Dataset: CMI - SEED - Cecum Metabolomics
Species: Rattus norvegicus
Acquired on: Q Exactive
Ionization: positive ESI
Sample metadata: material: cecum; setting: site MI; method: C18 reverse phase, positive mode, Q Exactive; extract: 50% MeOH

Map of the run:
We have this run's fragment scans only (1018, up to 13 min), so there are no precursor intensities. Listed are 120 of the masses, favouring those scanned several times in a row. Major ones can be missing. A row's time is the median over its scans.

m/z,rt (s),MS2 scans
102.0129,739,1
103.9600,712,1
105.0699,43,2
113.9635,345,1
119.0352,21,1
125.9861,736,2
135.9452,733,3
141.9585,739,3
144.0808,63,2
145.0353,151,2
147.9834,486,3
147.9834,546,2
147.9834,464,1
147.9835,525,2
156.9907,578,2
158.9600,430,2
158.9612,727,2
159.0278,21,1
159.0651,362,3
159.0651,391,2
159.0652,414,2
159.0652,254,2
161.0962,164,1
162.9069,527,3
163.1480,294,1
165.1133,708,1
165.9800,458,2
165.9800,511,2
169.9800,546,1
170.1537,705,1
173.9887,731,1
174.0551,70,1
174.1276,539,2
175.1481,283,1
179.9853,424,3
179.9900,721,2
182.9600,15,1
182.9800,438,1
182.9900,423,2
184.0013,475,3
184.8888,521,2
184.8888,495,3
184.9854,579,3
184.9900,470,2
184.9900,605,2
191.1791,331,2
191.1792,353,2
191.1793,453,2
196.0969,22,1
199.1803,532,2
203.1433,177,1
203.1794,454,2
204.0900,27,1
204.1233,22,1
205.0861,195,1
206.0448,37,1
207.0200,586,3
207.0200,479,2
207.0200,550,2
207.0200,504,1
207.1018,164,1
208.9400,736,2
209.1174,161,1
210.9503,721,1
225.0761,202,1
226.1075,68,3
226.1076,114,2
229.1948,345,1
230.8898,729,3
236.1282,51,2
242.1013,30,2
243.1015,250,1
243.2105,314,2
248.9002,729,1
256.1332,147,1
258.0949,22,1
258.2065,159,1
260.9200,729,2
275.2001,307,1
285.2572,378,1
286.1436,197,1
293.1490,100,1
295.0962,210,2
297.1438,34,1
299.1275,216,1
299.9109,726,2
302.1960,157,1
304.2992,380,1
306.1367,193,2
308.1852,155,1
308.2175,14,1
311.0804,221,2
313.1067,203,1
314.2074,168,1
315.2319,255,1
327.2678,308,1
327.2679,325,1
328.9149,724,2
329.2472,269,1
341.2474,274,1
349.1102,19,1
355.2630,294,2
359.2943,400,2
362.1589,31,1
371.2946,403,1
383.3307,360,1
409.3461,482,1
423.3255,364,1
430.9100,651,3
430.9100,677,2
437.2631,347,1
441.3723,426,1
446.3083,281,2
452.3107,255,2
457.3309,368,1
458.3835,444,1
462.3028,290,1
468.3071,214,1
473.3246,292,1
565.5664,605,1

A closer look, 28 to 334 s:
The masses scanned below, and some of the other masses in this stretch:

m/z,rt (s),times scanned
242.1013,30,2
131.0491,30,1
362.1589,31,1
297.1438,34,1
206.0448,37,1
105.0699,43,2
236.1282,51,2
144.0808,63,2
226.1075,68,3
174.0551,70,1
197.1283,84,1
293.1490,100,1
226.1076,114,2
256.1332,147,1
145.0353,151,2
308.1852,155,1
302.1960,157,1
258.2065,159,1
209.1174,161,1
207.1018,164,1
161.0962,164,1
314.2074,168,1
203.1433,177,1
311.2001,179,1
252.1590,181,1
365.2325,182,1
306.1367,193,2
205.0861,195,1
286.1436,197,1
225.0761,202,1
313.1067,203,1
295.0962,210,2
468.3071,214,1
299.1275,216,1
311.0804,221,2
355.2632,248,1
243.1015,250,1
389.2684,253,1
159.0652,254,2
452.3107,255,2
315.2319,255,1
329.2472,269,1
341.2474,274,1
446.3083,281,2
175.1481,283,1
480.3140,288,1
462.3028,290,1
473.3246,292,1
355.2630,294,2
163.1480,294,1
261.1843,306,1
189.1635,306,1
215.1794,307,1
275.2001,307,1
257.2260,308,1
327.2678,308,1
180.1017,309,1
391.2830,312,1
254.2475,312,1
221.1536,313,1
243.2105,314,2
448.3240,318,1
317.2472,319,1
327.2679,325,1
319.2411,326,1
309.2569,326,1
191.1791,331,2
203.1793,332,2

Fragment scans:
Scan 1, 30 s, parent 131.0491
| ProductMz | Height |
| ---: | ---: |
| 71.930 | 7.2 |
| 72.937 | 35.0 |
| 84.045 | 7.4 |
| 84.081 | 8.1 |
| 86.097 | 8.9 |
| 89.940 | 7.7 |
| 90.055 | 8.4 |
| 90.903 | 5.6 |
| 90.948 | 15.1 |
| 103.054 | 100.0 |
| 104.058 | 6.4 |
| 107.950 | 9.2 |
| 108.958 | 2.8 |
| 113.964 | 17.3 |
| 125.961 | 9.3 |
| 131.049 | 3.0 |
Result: Ion formula C9H7O+; adduct and structure open. Estimated probability 1.00.
Candidates for C9H8O2 [M+H-H2O]+, with the chance of each: Cinnamic acid, O=C(O)C=Cc1ccccc1 (0.14) | none of these (0.86)
Annotated peaks: 131.049 C9H7O+ (precursor) | 103.054 C8H7+

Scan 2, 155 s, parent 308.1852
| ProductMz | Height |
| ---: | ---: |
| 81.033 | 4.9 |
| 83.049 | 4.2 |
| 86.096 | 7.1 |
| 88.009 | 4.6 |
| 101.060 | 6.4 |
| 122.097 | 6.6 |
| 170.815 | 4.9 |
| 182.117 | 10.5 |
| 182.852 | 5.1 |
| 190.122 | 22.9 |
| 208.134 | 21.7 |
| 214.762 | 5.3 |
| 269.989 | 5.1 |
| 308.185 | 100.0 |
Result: Ion formula C17H26NO4+; adduct and structure open. Estimated probability 0.98.
Annotated peaks: 308.185 C17H26NO4+ (precursor) | 208.134 C12H18NO2+ | 190.122 C12H16NO+ | 182.117 C10H16NO2+ | 122.097 C8H12N+ | 101.060 C5H9O2+ | 86.096 C5H12N+ | 83.049 C5H7O+ | 81.033 C5H5O+

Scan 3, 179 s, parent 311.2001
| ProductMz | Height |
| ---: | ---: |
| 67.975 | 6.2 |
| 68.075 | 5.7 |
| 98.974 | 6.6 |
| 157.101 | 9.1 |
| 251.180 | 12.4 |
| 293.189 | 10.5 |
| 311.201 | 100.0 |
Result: Ion formula C21H27O2+; adduct and structure open. Estimated probability 0.95.
Candidates, with the chance of each: CC(=O)C1=CCC2C3CC=C4CC(=O)CCC4(C)C3=CCC12C as [M+H]+ (0.11) | CC(=O)C1=CCC2C3CC(=O)C4=CC(O)CCC4(C)C3CCC12C as [M+H-H2O]+ (0.05) | none of these (0.84)
Annotated peaks: 311.201 C21H27O2+ (precursor) | 293.189 C21H25O+ | 251.180 C19H23+ | 157.101 C12H13+

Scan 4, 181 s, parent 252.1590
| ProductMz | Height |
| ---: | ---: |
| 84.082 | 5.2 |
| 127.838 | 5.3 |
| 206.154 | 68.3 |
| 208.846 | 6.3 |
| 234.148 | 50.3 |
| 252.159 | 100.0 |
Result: Likely formula C14H21NO3 ([M+H]+, ion C14H22NO3+). Estimated probability 0.81.
Candidates for C14H21NO3 [M+H]+, with the chance of each: CCCCN1CCC2C=CCC(C(=O)O)C2C1=O (0.04) | 8-(5-hydroxy-6-methyl-2-pyridinyl)octanoic acid, Cc1nc(CCCCCCCC(=O)O)ccc1O (0.04) | 3-(acetamidomethyl)adamantane-1-carboxylic acid, CC(=O)NCC12CC3CC(C1)CC(C(=O)O)(C3)C2 (0.04) | CC1(C(=O)O)CCC2C3CCCN3CC3OC32C1 (in silico) (0.03) | none of these (0.85)
Annotated peaks: 252.159 C14H22NO3+ (precursor) | 234.148 C14H20NO2+ | 206.154 C13H20NO+ | 84.082 C5H10N+

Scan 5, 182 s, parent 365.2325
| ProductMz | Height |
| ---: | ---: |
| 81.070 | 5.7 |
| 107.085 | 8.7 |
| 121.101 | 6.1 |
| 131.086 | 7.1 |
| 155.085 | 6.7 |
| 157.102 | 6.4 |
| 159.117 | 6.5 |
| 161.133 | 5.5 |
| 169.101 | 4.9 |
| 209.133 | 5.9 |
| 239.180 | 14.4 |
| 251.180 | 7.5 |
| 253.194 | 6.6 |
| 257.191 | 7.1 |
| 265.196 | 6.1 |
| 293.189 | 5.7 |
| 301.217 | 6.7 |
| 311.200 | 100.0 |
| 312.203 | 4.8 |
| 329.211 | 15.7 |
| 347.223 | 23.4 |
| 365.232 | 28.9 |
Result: Likely formula C21H32O5 ([M+H]+, ion C21H33O5+). Estimated probability 0.84.
Candidates for C21H32O5 [M+H]+, with the chance of each: 3a,11b,21-Trihydroxy-20-oxo-5b-pregnan-18-al, CC12CCC(O)CC1CCC1C2C(O)CC2(C=O)C(C(=O)CO)CCC12 (0.27) | Tetrahydrocortisone, CC12CCC(O)CC1CCC1C2C(=O)CC2(C)C1CCC2(O)C(=O)CO (0.16) | Tetrahydroaldosterone, CC12CCC(O)CC1CCC1C2C2CC3(C(O)O2)C(C(=O)CO)CCC13 (0.05) | none of these (0.52)
Annotated peaks: 365.232 C21H33O5+ (precursor) | 329.211 C21H29O3+ | 311.200 C21H27O2+ | 301.217 C20H29O2+ | 265.196 C20H25+ | 251.180 C19H23+ | 239.180 C18H23+ | 169.101 C13H13+ | 161.133 C12H17+ | 159.117 C12H15+ | 157.102 C12H13+ | 155.085 C12H11+ | 131.086 C10H11+ | 121.101 C9H13+ | 107.085 C8H11+ | 81.070 C6H9+

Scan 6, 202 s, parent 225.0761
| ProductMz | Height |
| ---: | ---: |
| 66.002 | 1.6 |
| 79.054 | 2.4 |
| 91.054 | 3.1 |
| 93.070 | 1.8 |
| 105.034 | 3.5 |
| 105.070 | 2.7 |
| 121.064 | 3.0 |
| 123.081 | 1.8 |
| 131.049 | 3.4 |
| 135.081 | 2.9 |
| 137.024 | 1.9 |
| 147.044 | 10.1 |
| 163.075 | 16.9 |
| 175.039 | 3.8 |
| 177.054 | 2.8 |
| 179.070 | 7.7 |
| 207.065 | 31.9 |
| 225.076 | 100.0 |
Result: Likely formula C11H12O5 ([M+H]+, ion C11H13O5+). Estimated probability 0.97.
Candidates for C11H12O5 [M+H]+, with the chance of each: Multiforisin A, CC=Cc1oc(=O)c(CO)c(OC)c1C=O (0.27) | Erinaceolactone F, COc1cc2c(c(O)c1CCO)COC2=O (0.13) | none of these (0.60)
Annotated peaks: 225.076 C11H13O5+ (precursor) | 207.065 C11H11O4+ | 179.070 C10H11O3+ | 177.054 C10H9O3+ | 175.039 C10H7O3+ | 163.075 C10H11O2+ | 147.044 C9H7O2+ | 137.024 C7H5O3+ | 135.081 C9H11O+ | 131.049 C9H7O+ | 123.081 C8H11O+ | 121.064 C8H9O+ | 105.070 C8H9+ | 105.034 C7H5O+ | 93.070 C7H9+ | 91.054 C7H7+ | 79.054 C6H7+

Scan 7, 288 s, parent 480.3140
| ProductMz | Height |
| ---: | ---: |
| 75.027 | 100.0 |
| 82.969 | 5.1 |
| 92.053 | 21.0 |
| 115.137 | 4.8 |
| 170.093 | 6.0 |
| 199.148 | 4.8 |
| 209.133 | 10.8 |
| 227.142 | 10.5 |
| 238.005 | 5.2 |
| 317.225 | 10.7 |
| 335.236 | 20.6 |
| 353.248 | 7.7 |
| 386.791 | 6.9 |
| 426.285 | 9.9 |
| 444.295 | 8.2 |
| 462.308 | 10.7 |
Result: [M+H]+ of C27H45NO4S; a weak lead is CSCCNC(=O)CCC(C)C1CCC2C3C(=O)CC4CC(O)CCC4(C)C3CC(O)C12C or something close to it. Estimated probability 0.53.
Candidates for C27H45NO4S [M+H]+, with the chance of each: CSCCNC(=O)CCC(C)C1CCC2C3C(=O)CC4CC(O)CCC4(C)C3CC(O)C12C (0.32) | none of these (0.68)
Annotated peaks: 444.295 C27H42NO2S+ | 353.248 C24H33O2+ | 317.225 C24H29+ | 227.142 C16H19O+ | 209.133 C16H17+ | 199.148 C15H19+ | 92.053 C3H10NS+ | 75.027 C3H7S+

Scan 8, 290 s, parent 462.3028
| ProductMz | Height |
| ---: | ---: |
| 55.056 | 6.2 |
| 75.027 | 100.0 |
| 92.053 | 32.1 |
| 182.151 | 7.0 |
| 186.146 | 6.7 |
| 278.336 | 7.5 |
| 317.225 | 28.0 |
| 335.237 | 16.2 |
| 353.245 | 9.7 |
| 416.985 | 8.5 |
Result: Elutes with scan 7, and together they fit one molecule, C27H45NO4S, as [M+H]+ there and [M+H-H2O]+ here. The ion is then C27H44NO3S+.
Annotated peaks: 335.237 C24H31O+ | 92.053 C3H10NS+ | 75.027 C3H7S+

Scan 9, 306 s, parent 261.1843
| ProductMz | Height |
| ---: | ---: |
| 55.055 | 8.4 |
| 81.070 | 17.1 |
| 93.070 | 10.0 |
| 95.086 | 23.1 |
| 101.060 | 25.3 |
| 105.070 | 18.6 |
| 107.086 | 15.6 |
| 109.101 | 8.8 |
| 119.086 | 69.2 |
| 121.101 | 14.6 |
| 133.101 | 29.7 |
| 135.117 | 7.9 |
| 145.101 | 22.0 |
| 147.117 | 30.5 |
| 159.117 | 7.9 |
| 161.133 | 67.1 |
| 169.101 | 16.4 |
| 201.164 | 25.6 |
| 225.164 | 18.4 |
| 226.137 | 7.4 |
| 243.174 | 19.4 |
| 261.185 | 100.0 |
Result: Ion formula C17H25O2+; adduct and structure open. Estimated probability 1.00.
Annotated peaks: 261.185 C17H25O2+ (precursor) | 243.174 C17H23O+ | 225.164 C17H21+ | 201.164 C15H21+ | 161.133 C12H17+ | 159.117 C12H15+ | 147.117 C11H15+ | 145.101 C11H13+ | 135.117 C10H15+ | 133.101 C10H13+ | 121.101 C9H13+ | 119.086 C9H11+ | 109.101 C8H13+ | 107.086 C8H11+ | 105.070 C8H9+ | 101.060 C5H9O2+ | 95.086 C7H11+ | 93.070 C7H9+ | 81.070 C6H9+ | 55.055 C4H7+

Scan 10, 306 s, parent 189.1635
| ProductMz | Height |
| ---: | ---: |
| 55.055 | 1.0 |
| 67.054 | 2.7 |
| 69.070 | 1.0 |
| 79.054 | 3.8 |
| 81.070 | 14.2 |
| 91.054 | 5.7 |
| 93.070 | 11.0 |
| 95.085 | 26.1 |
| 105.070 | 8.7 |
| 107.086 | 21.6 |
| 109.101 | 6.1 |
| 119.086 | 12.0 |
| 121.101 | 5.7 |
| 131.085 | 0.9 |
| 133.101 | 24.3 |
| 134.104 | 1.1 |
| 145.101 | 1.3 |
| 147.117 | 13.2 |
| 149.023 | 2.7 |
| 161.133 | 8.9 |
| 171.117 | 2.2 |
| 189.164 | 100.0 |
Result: Ion formula C14H21+; adduct and structure open. Estimated probability 1.00.
Annotated peaks: 189.164 C14H21+ (precursor) | 161.133 C12H17+ | 147.117 C11H15+ | 145.101 C11H13+ | 133.101 C10H13+ | 121.101 C9H13+ | 119.086 C9H11+ | 109.101 C8H13+ | 107.086 C8H11+ | 105.070 C8H9+ | 95.085 C7H11+ | 93.070 C7H9+ | 91.054 C7H7+ | 81.070 C6H9+ | 79.054 C6H7+ | 67.054 C5H7+

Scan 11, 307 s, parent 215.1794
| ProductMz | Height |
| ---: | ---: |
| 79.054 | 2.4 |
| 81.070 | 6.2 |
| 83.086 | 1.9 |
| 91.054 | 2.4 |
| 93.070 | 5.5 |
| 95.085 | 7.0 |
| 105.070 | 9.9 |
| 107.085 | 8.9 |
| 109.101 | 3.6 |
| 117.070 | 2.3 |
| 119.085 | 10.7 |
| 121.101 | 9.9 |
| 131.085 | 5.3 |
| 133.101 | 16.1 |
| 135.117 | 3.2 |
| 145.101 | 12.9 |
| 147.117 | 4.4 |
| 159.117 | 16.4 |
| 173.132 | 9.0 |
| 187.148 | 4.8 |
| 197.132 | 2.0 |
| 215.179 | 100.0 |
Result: Ion formula C16H23+; adduct and structure open. Estimated probability 1.00.
Annotated peaks: 215.179 C16H23+ (precursor) | 187.148 C14H19+ | 173.132 C13H17+ | 159.117 C12H15+ | 147.117 C11H15+ | 145.101 C11H13+ | 135.117 C10H15+ | 133.101 C10H13+ | 131.085 C10H11+ | 121.101 C9H13+ | 119.085 C9H11+ | 117.070 C9H9+ | 109.101 C8H13+ | 107.085 C8H11+ | 105.070 C8H9+ | 95.085 C7H11+ | 93.070 C7H9+ | 91.054 C7H7+ | 83.086 C6H11+ | 81.070 C6H9+ | 79.054 C6H7+

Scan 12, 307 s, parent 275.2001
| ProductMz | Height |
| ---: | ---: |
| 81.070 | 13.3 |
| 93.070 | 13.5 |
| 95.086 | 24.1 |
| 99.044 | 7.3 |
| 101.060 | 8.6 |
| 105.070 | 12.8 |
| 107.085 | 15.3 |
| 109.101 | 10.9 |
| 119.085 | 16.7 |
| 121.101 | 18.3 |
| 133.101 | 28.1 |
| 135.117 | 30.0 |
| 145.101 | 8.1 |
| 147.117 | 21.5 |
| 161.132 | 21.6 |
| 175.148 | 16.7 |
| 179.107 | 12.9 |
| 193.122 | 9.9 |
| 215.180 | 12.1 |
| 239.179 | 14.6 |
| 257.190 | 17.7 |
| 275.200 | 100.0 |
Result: Ion formula C18H27O2+; adduct and structure open. Estimated probability 1.00.
Annotated peaks: 275.200 C18H27O2+ (precursor) | 257.190 C18H25O+ | 239.179 C18H23+ | 215.180 C16H23+ | 193.122 C12H17O2+ | 179.107 C11H15O2+ | 175.148 C13H19+ | 161.132 C12H17+ | 147.117 C11H15+ | 145.101 C11H13+ | 135.117 C10H15+ | 133.101 C10H13+ | 121.101 C9H13+ | 119.085 C9H11+ | 109.101 C8H13+ | 107.085 C8H11+ | 105.070 C8H9+ | 101.060 C5H9O2+ | 99.044 C5H7O2+ | 95.086 C7H11+ | 93.070 C7H9+ | 81.070 C6H9+

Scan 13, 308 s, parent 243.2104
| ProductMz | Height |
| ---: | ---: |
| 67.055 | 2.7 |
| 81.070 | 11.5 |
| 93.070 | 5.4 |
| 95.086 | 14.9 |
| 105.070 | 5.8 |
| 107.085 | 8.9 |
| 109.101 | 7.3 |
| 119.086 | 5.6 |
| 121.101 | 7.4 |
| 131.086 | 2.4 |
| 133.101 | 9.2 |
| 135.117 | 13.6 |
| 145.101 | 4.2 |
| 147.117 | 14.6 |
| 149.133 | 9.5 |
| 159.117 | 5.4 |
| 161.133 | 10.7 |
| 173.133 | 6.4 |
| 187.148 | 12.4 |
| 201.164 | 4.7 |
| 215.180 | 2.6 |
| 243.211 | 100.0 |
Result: Ion formula C18H27+; adduct and structure open. Estimated probability 1.00.
Annotated peaks: 243.211 C18H27+ (precursor) | 215.180 C16H23+ | 201.164 C15H21+ | 187.148 C14H19+ | 173.133 C13H17+ | 161.133 C12H17+ | 159.117 C12H15+ | 149.133 C11H17+ | 147.117 C11H15+ | 145.101 C11H13+ | 135.117 C10H15+ | 133.101 C10H13+ | 131.086 C10H11+ | 121.101 C9H13+ | 119.086 C9H11+ | 109.101 C8H13+ | 107.085 C8H11+ | 105.070 C8H9+ | 95.086 C7H11+ | 93.070 C7H9+ | 81.070 C6H9+ | 67.055 C5H7+

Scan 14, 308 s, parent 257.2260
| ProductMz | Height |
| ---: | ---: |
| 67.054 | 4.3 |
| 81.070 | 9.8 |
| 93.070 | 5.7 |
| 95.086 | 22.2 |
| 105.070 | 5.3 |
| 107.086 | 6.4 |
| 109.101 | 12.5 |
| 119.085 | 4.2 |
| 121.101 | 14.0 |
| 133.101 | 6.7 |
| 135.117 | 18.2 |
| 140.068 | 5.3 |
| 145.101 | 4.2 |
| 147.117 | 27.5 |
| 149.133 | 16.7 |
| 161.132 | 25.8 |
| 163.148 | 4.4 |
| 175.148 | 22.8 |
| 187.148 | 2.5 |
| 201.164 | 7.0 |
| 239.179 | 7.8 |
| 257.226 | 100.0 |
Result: Ion formula C19H29+; adduct and structure open. Estimated probability 1.00.
Candidates, with the chance of each: Androstane-3,17-diol, CC12CCC3C(CCC4CC(O)CCC43C)C1CCC2O as [M+H-2H2O]+ (0.17) | CC12CCCC1C1CC=C3CC(O)CCC3(C)C1CC2 as [M+H-H2O]+ (0.09) | CC12CCCC=C1CCC1C2CCC2(C)C(O)CCC12 as [M+H-H2O]+ (0.09) | none of these (0.65)
Annotated peaks: 257.226 C19H29+ (precursor) | 201.164 C15H21+ | 187.148 C14H19+ | 175.148 C13H19+ | 163.148 C12H19+ | 161.132 C12H17+ | 149.133 C11H17+ | 147.117 C11H15+ | 145.101 C11H13+ | 135.117 C10H15+ | 133.101 C10H13+ | 121.101 C9H13+ | 119.085 C9H11+ | 109.101 C8H13+ | 107.086 C8H11+ | 105.070 C8H9+ | 95.086 C7H11+ | 93.070 C7H9+ | 81.070 C6H9+ | 67.054 C5H7+

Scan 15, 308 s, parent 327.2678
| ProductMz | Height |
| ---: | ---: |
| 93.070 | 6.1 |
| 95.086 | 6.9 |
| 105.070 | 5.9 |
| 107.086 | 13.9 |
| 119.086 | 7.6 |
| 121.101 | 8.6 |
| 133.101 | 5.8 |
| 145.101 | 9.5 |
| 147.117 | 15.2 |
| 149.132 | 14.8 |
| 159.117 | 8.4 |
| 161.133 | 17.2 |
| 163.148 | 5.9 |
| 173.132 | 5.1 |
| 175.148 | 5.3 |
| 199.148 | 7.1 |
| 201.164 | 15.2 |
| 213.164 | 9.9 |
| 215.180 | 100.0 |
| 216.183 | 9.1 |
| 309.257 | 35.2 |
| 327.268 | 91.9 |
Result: Ion formula C23H35O+; adduct and structure open. Estimated probability 1.00.
Candidates for C23H34O [M+H]+, with the chance of each: C=C1C=CCC23CCC4C(CCC5CC(O)CCC54C)C2CCC13 (0.07) | C#CC(C)C1CCC2C3CC=C4CC(O)CCC4(C)C3CCC12C (0.06) | CC1CC(O)CC2CCC3=C4CCC5CCCCC5C4=CCC3C12 (0.03) | none of these (0.84)
Annotated peaks: 327.268 C23H35O+ (precursor) | 309.257 C23H33+ | 215.180 C16H23+ | 213.164 C16H21+ | 201.164 C15H21+ | 199.148 C15H19+ | 175.148 C13H19+ | 173.132 C13H17+ | 163.148 C12H19+ | 161.133 C12H17+ | 159.117 C12H15+ | 149.132 C11H17+ | 147.117 C11H15+ | 145.101 C11H13+ | 133.101 C10H13+ | 121.101 C9H13+ | 119.086 C9H11+ | 107.086 C8H11+ | 105.070 C8H9+ | 95.086 C7H11+ | 93.070 C7H9+

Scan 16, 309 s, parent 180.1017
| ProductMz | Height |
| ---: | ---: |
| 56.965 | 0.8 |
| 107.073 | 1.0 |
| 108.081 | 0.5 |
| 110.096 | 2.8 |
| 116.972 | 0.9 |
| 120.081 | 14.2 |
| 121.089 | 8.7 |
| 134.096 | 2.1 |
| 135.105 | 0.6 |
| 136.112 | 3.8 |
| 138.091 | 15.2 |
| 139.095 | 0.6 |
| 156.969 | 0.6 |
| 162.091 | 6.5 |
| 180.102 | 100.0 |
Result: Ion formula C10H14NO2+; adduct and structure open. Estimated probability 0.99.
Annotated peaks: 180.102 C10H14NO2+ (precursor) | 162.091 C10H12NO+ | 138.091 C8H12NO+ | 136.112 C9H14N+ | 134.096 C9H12N+ | 121.089 C8H11N+• | 120.081 C8H10N+ | 110.096 C7H12N+

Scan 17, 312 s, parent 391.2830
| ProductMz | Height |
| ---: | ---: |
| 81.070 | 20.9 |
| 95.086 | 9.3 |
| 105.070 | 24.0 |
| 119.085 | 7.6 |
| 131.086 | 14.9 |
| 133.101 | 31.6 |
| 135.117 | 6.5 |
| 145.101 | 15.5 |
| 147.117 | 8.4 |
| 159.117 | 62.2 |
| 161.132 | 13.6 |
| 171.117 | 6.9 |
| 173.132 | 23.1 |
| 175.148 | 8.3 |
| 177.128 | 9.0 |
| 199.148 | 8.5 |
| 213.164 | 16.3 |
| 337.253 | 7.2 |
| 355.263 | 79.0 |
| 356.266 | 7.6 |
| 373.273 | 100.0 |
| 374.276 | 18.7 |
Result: Ion formula C24H39O4+; adduct and structure open. Estimated probability 1.00. Likely class: Steroids and steroid derivatives.
Annotated peaks: 373.273 C24H37O3+ | 355.263 C24H35O2+ | 337.253 C24H33O+ | 213.164 C16H21+ | 199.148 C15H19+ | 177.128 C12H17O+ | 175.148 C13H19+ | 173.132 C13H17+ | 171.117 C13H15+ | 161.132 C12H17+ | 159.117 C12H15+ | 147.117 C11H15+ | 145.101 C11H13+ | 135.117 C10H15+ | 133.101 C10H13+ | 131.086 C10H11+ | 119.085 C9H11+ | 105.070 C8H9+ | 95.086 C7H11+ | 81.070 C6H9+

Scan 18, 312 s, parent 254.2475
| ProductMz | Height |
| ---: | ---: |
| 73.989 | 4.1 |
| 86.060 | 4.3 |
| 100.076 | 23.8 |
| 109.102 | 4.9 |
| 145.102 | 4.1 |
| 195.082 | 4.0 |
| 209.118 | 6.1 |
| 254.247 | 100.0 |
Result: Ion formula C16H32NO+; adduct and structure open. Estimated probability 0.96.
Annotated peaks: 254.247 C16H32NO+ (precursor) | 109.102 C8H13+ | 100.076 C5H10NO+ | 86.060 C4H8NO+

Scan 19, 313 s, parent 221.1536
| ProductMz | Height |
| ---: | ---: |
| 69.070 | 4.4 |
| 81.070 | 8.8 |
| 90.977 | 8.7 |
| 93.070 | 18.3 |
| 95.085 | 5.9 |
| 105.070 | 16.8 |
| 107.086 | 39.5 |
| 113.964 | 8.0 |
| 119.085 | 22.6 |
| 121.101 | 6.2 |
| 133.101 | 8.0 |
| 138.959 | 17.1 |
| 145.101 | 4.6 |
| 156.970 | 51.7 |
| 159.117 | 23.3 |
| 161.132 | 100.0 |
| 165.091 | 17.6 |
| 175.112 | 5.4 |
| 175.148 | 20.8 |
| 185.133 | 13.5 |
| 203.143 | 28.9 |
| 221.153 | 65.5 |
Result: Likely formula C14H20O2 ([M+H]+, ion C14H21O2+). Estimated probability 0.90.
Candidates for C14H20O2 [M+H]+, with the chance of each: C=C1CCCC2(C)CC3OC(=O)CC3CC12 (0.10) | none of these (0.90)
Annotated peaks: 221.153 C14H21O2+ (precursor) | 203.143 C14H19O+ | 185.133 C14H17+ | 175.148 C13H19+ | 175.112 C12H15O+ | 165.091 C10H13O2+ | 161.132 C12H17+ | 159.117 C12H15+ | 145.101 C11H13+ | 133.101 C10H13+ | 121.101 C9H13+ | 119.085 C9H11+ | 107.086 C8H11+ | 105.070 C8H9+ | 95.085 C7H11+ | 93.070 C7H9+ | 81.070 C6H9+ | 69.070 C5H9+

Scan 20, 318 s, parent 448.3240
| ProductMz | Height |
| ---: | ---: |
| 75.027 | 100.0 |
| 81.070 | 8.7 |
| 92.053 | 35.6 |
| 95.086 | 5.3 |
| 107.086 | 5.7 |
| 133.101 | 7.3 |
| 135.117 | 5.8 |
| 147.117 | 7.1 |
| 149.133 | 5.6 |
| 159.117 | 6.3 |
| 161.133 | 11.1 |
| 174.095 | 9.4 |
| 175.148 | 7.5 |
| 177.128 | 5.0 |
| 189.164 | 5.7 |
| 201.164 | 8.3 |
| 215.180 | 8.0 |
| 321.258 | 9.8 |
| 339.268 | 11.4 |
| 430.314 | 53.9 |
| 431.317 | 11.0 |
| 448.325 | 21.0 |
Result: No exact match. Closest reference: Met-CDCA, CSCCC(NC(=O)CCC(C)C1CCC2C3C(O)CC4CC(O)CCC4(C)C3CCC12C)C(=O)O ([M+H-H2O]+ 506.3299), shifted by -58.0055 (-C2H2O2). Ion formula C27H46NO2S+. Treat the relationship as a lead only.
Annotated peaks: 448.325 C27H46NO2S+ (precursor) | 430.314 C27H44NOS+ | 339.268 C24H35O+ | 321.258 C24H33+ | 215.180 C16H23+ | 201.164 C15H21+ | 189.164 C14H21+ | 177.128 C12H17O+ | 175.148 C13H19+ | 174.095 C8H16NOS+ | 161.133 C12H17+ | 159.117 C12H15+ | 149.133 C11H17+ | 147.117 C11H15+ | 135.117 C10H15+ | 133.101 C10H13+ | 107.086 C8H11+ | 95.086 C7H11+ | 92.053 C3H10NS+ | 81.070 C6H9+ | 75.027 C3H7S+

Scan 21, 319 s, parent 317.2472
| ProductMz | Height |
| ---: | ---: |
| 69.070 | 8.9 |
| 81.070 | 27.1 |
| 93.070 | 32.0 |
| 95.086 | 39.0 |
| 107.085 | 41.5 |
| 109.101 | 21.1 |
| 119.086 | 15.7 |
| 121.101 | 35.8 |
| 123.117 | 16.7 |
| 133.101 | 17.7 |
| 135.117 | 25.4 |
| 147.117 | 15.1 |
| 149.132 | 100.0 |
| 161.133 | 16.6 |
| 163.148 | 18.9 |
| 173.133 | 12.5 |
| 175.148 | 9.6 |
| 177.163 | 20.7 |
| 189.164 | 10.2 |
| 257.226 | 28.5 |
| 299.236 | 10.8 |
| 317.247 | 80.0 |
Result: Ion formula C21H33O2+; adduct and structure open. Estimated probability 1.00.
Annotated peaks: 317.247 C21H33O2+ (precursor) | 299.236 C21H31O+ | 257.226 C19H29+ | 189.164 C14H21+ | 177.163 C13H21+ | 175.148 C13H19+ | 173.133 C13H17+ | 163.148 C12H19+ | 161.133 C12H17+ | 149.132 C11H17+ | 147.117 C11H15+ | 135.117 C10H15+ | 133.101 C10H13+ | 123.117 C9H15+ | 121.101 C9H13+ | 119.086 C9H11+ | 109.101 C8H13+ | 107.085 C8H11+ | 95.086 C7H11+ | 93.070 C7H9+ | 81.070 C6H9+ | 69.070 C5H9+

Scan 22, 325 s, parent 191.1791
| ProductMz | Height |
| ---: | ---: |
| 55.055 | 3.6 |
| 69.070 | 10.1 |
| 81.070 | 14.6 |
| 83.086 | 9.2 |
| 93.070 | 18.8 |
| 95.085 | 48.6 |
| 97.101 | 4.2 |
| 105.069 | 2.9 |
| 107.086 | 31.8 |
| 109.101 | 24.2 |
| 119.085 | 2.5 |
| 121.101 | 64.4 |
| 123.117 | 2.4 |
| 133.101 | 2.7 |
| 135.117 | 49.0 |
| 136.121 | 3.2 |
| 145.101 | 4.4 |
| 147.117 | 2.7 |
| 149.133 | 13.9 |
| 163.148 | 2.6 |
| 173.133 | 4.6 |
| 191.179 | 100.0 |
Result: Ion formula C14H23+; adduct and structure open. Estimated probability 1.00.
Annotated peaks: 191.179 C14H23+ (precursor) | 163.148 C12H19+ | 149.133 C11H17+ | 147.117 C11H15+ | 135.117 C10H15+ | 133.101 C10H13+ | 121.101 C9H13+ | 109.101 C8H13+ | 107.086 C8H11+ | 105.069 C8H9+ | 97.101 C7H13+ | 95.085 C7H11+ | 93.070 C7H9+ | 83.086 C6H11+ | 81.070 C6H9+ | 69.070 C5H9+ | 55.055 C4H7+

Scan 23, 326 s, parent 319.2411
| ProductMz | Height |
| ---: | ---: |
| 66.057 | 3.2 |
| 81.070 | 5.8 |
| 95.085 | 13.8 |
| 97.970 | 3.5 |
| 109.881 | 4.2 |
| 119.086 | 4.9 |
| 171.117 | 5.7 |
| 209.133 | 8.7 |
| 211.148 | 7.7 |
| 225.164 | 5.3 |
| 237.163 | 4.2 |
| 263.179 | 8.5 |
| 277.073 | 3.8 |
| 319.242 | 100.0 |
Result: Ion formula C24H31+; adduct and structure open. Estimated probability 0.90.
Annotated peaks: 319.242 C24H31+ (precursor) | 263.179 C20H23+ | 225.164 C17H21+ | 211.148 C16H19+ | 209.133 C16H17+ | 171.117 C13H15+ | 119.086 C9H11+ | 95.085 C7H11+ | 81.070 C6H9+

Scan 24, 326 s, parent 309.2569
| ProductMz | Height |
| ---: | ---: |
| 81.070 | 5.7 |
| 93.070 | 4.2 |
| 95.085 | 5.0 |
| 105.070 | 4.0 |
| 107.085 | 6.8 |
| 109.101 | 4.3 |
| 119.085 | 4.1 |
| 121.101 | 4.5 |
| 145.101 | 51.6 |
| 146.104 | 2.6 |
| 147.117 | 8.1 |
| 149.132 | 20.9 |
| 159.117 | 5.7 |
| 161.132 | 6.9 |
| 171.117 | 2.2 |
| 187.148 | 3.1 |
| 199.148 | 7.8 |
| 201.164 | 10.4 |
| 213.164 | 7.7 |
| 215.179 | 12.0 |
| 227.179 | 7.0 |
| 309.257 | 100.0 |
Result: Ion formula C23H33+; adduct and structure open. May be an in-source fragment. Estimated probability 0.98.
Annotated peaks: 309.257 C23H33+ (precursor) | 227.179 C17H23+ | 215.179 C16H23+ | 213.164 C16H21+ | 201.164 C15H21+ | 199.148 C15H19+ | 187.148 C14H19+ | 171.117 C13H15+ | 161.132 C12H17+ | 159.117 C12H15+ | 149.132 C11H17+ | 147.117 C11H15+ | 145.101 C11H13+ | 121.101 C9H13+ | 119.085 C9H11+ | 109.101 C8H13+ | 107.085 C8H11+ | 105.070 C8H9+ | 95.085 C7H11+ | 93.070 C7H9+ | 81.070 C6H9+

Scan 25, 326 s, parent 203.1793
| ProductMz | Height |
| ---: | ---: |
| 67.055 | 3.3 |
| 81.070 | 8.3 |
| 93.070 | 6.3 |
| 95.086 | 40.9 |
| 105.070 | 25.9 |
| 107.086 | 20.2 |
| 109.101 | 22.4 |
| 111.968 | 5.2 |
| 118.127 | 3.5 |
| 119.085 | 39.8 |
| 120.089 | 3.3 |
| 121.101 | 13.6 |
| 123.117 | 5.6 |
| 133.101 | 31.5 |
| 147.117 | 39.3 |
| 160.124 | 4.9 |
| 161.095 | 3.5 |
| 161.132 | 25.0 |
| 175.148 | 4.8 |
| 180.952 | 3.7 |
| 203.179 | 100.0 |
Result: Ion formula C15H23+; adduct and structure open. Estimated probability 1.00.
Annotated peaks: 203.179 C15H23+ (precursor) | 175.148 C13H19+ | 161.132 C12H17+ | 160.124 C12H16+• | 147.117 C11H15+ | 133.101 C10H13+ | 123.117 C9H15+ | 121.101 C9H13+ | 119.085 C9H11+ | 109.101 C8H13+ | 107.086 C8H11+ | 105.070 C8H9+ | 95.086 C7H11+ | 93.070 C7H9+ | 81.070 C6H9+ | 67.055 C5H7+

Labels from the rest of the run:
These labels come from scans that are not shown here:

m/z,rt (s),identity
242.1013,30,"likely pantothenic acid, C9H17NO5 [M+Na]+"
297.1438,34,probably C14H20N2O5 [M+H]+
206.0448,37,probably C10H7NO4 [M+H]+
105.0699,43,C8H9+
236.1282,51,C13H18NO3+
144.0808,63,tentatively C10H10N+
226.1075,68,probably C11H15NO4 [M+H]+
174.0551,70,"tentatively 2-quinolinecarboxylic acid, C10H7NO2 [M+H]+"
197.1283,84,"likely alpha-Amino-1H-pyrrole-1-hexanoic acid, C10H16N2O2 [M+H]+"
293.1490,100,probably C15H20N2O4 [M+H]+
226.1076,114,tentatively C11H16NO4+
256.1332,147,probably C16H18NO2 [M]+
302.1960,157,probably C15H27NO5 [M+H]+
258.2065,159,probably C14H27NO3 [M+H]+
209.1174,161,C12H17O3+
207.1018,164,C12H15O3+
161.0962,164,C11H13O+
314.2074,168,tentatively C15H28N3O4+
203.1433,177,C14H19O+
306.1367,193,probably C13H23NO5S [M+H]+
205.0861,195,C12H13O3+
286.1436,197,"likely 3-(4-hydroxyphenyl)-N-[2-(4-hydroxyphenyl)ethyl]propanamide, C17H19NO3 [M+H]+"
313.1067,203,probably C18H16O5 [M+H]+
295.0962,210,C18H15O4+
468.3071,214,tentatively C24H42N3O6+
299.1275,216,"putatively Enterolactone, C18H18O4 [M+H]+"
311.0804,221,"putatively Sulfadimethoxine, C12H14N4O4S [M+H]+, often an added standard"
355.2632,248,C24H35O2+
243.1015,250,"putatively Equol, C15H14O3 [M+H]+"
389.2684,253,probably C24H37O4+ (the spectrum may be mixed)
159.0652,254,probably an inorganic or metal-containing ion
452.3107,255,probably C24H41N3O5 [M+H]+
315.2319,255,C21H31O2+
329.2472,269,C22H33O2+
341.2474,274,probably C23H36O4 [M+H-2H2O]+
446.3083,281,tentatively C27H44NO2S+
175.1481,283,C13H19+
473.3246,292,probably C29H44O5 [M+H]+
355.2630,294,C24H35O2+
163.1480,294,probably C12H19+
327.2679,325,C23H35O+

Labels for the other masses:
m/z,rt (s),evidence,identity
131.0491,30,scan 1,C9H7O+
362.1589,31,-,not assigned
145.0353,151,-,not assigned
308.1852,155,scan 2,C17H26NO4+
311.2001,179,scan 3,C21H27O2+
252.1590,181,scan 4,probably C14H21NO3 [M+H]+
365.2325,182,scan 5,probably C21H32O5 [M+H]+
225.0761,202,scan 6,probably C11H12O5 [M+H]+
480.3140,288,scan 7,"tentatively CSCCNC(=O)CCC(C)C1CCC2C3C(=O)CC4CC(O)CCC4(C)C3CC(O)C12C or an isomer, C27H45NO4S [M+H]+"
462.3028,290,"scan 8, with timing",probably [M+H-H2O]+ of the molecule that gives 480.3140 (C27H45NO4S)
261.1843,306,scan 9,C17H25O2+
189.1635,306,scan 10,C14H21+
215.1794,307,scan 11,C16H23+
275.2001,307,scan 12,C18H27O2+
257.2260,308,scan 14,C19H29+
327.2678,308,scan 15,C23H35O+
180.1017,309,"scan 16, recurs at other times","C10H14NO2+ (perhaps background, or a peak's tail)"
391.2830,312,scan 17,C24H39O4+
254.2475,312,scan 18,C16H32NO+
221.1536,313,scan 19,probably C14H20O2 [M+H]+
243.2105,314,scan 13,C18H27+
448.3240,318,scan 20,C27H46NO2S+
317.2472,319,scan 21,C21H33O2+
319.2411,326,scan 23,C24H31+
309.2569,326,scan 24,probably C23H33+
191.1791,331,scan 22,C14H23+
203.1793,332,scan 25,C15H23+

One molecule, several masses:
- At 288 s, 2 masses probably come from one molecule, tentatively CSCCNC(=O)CCC(C)C1CCC2C3C(=O)CC4CC(O)CCC4(C)C3CC(O)C12C or an isomer (C27H45NO4S): 480.3140 [M+H]+ and 462.3028 [M+H-H2O]+.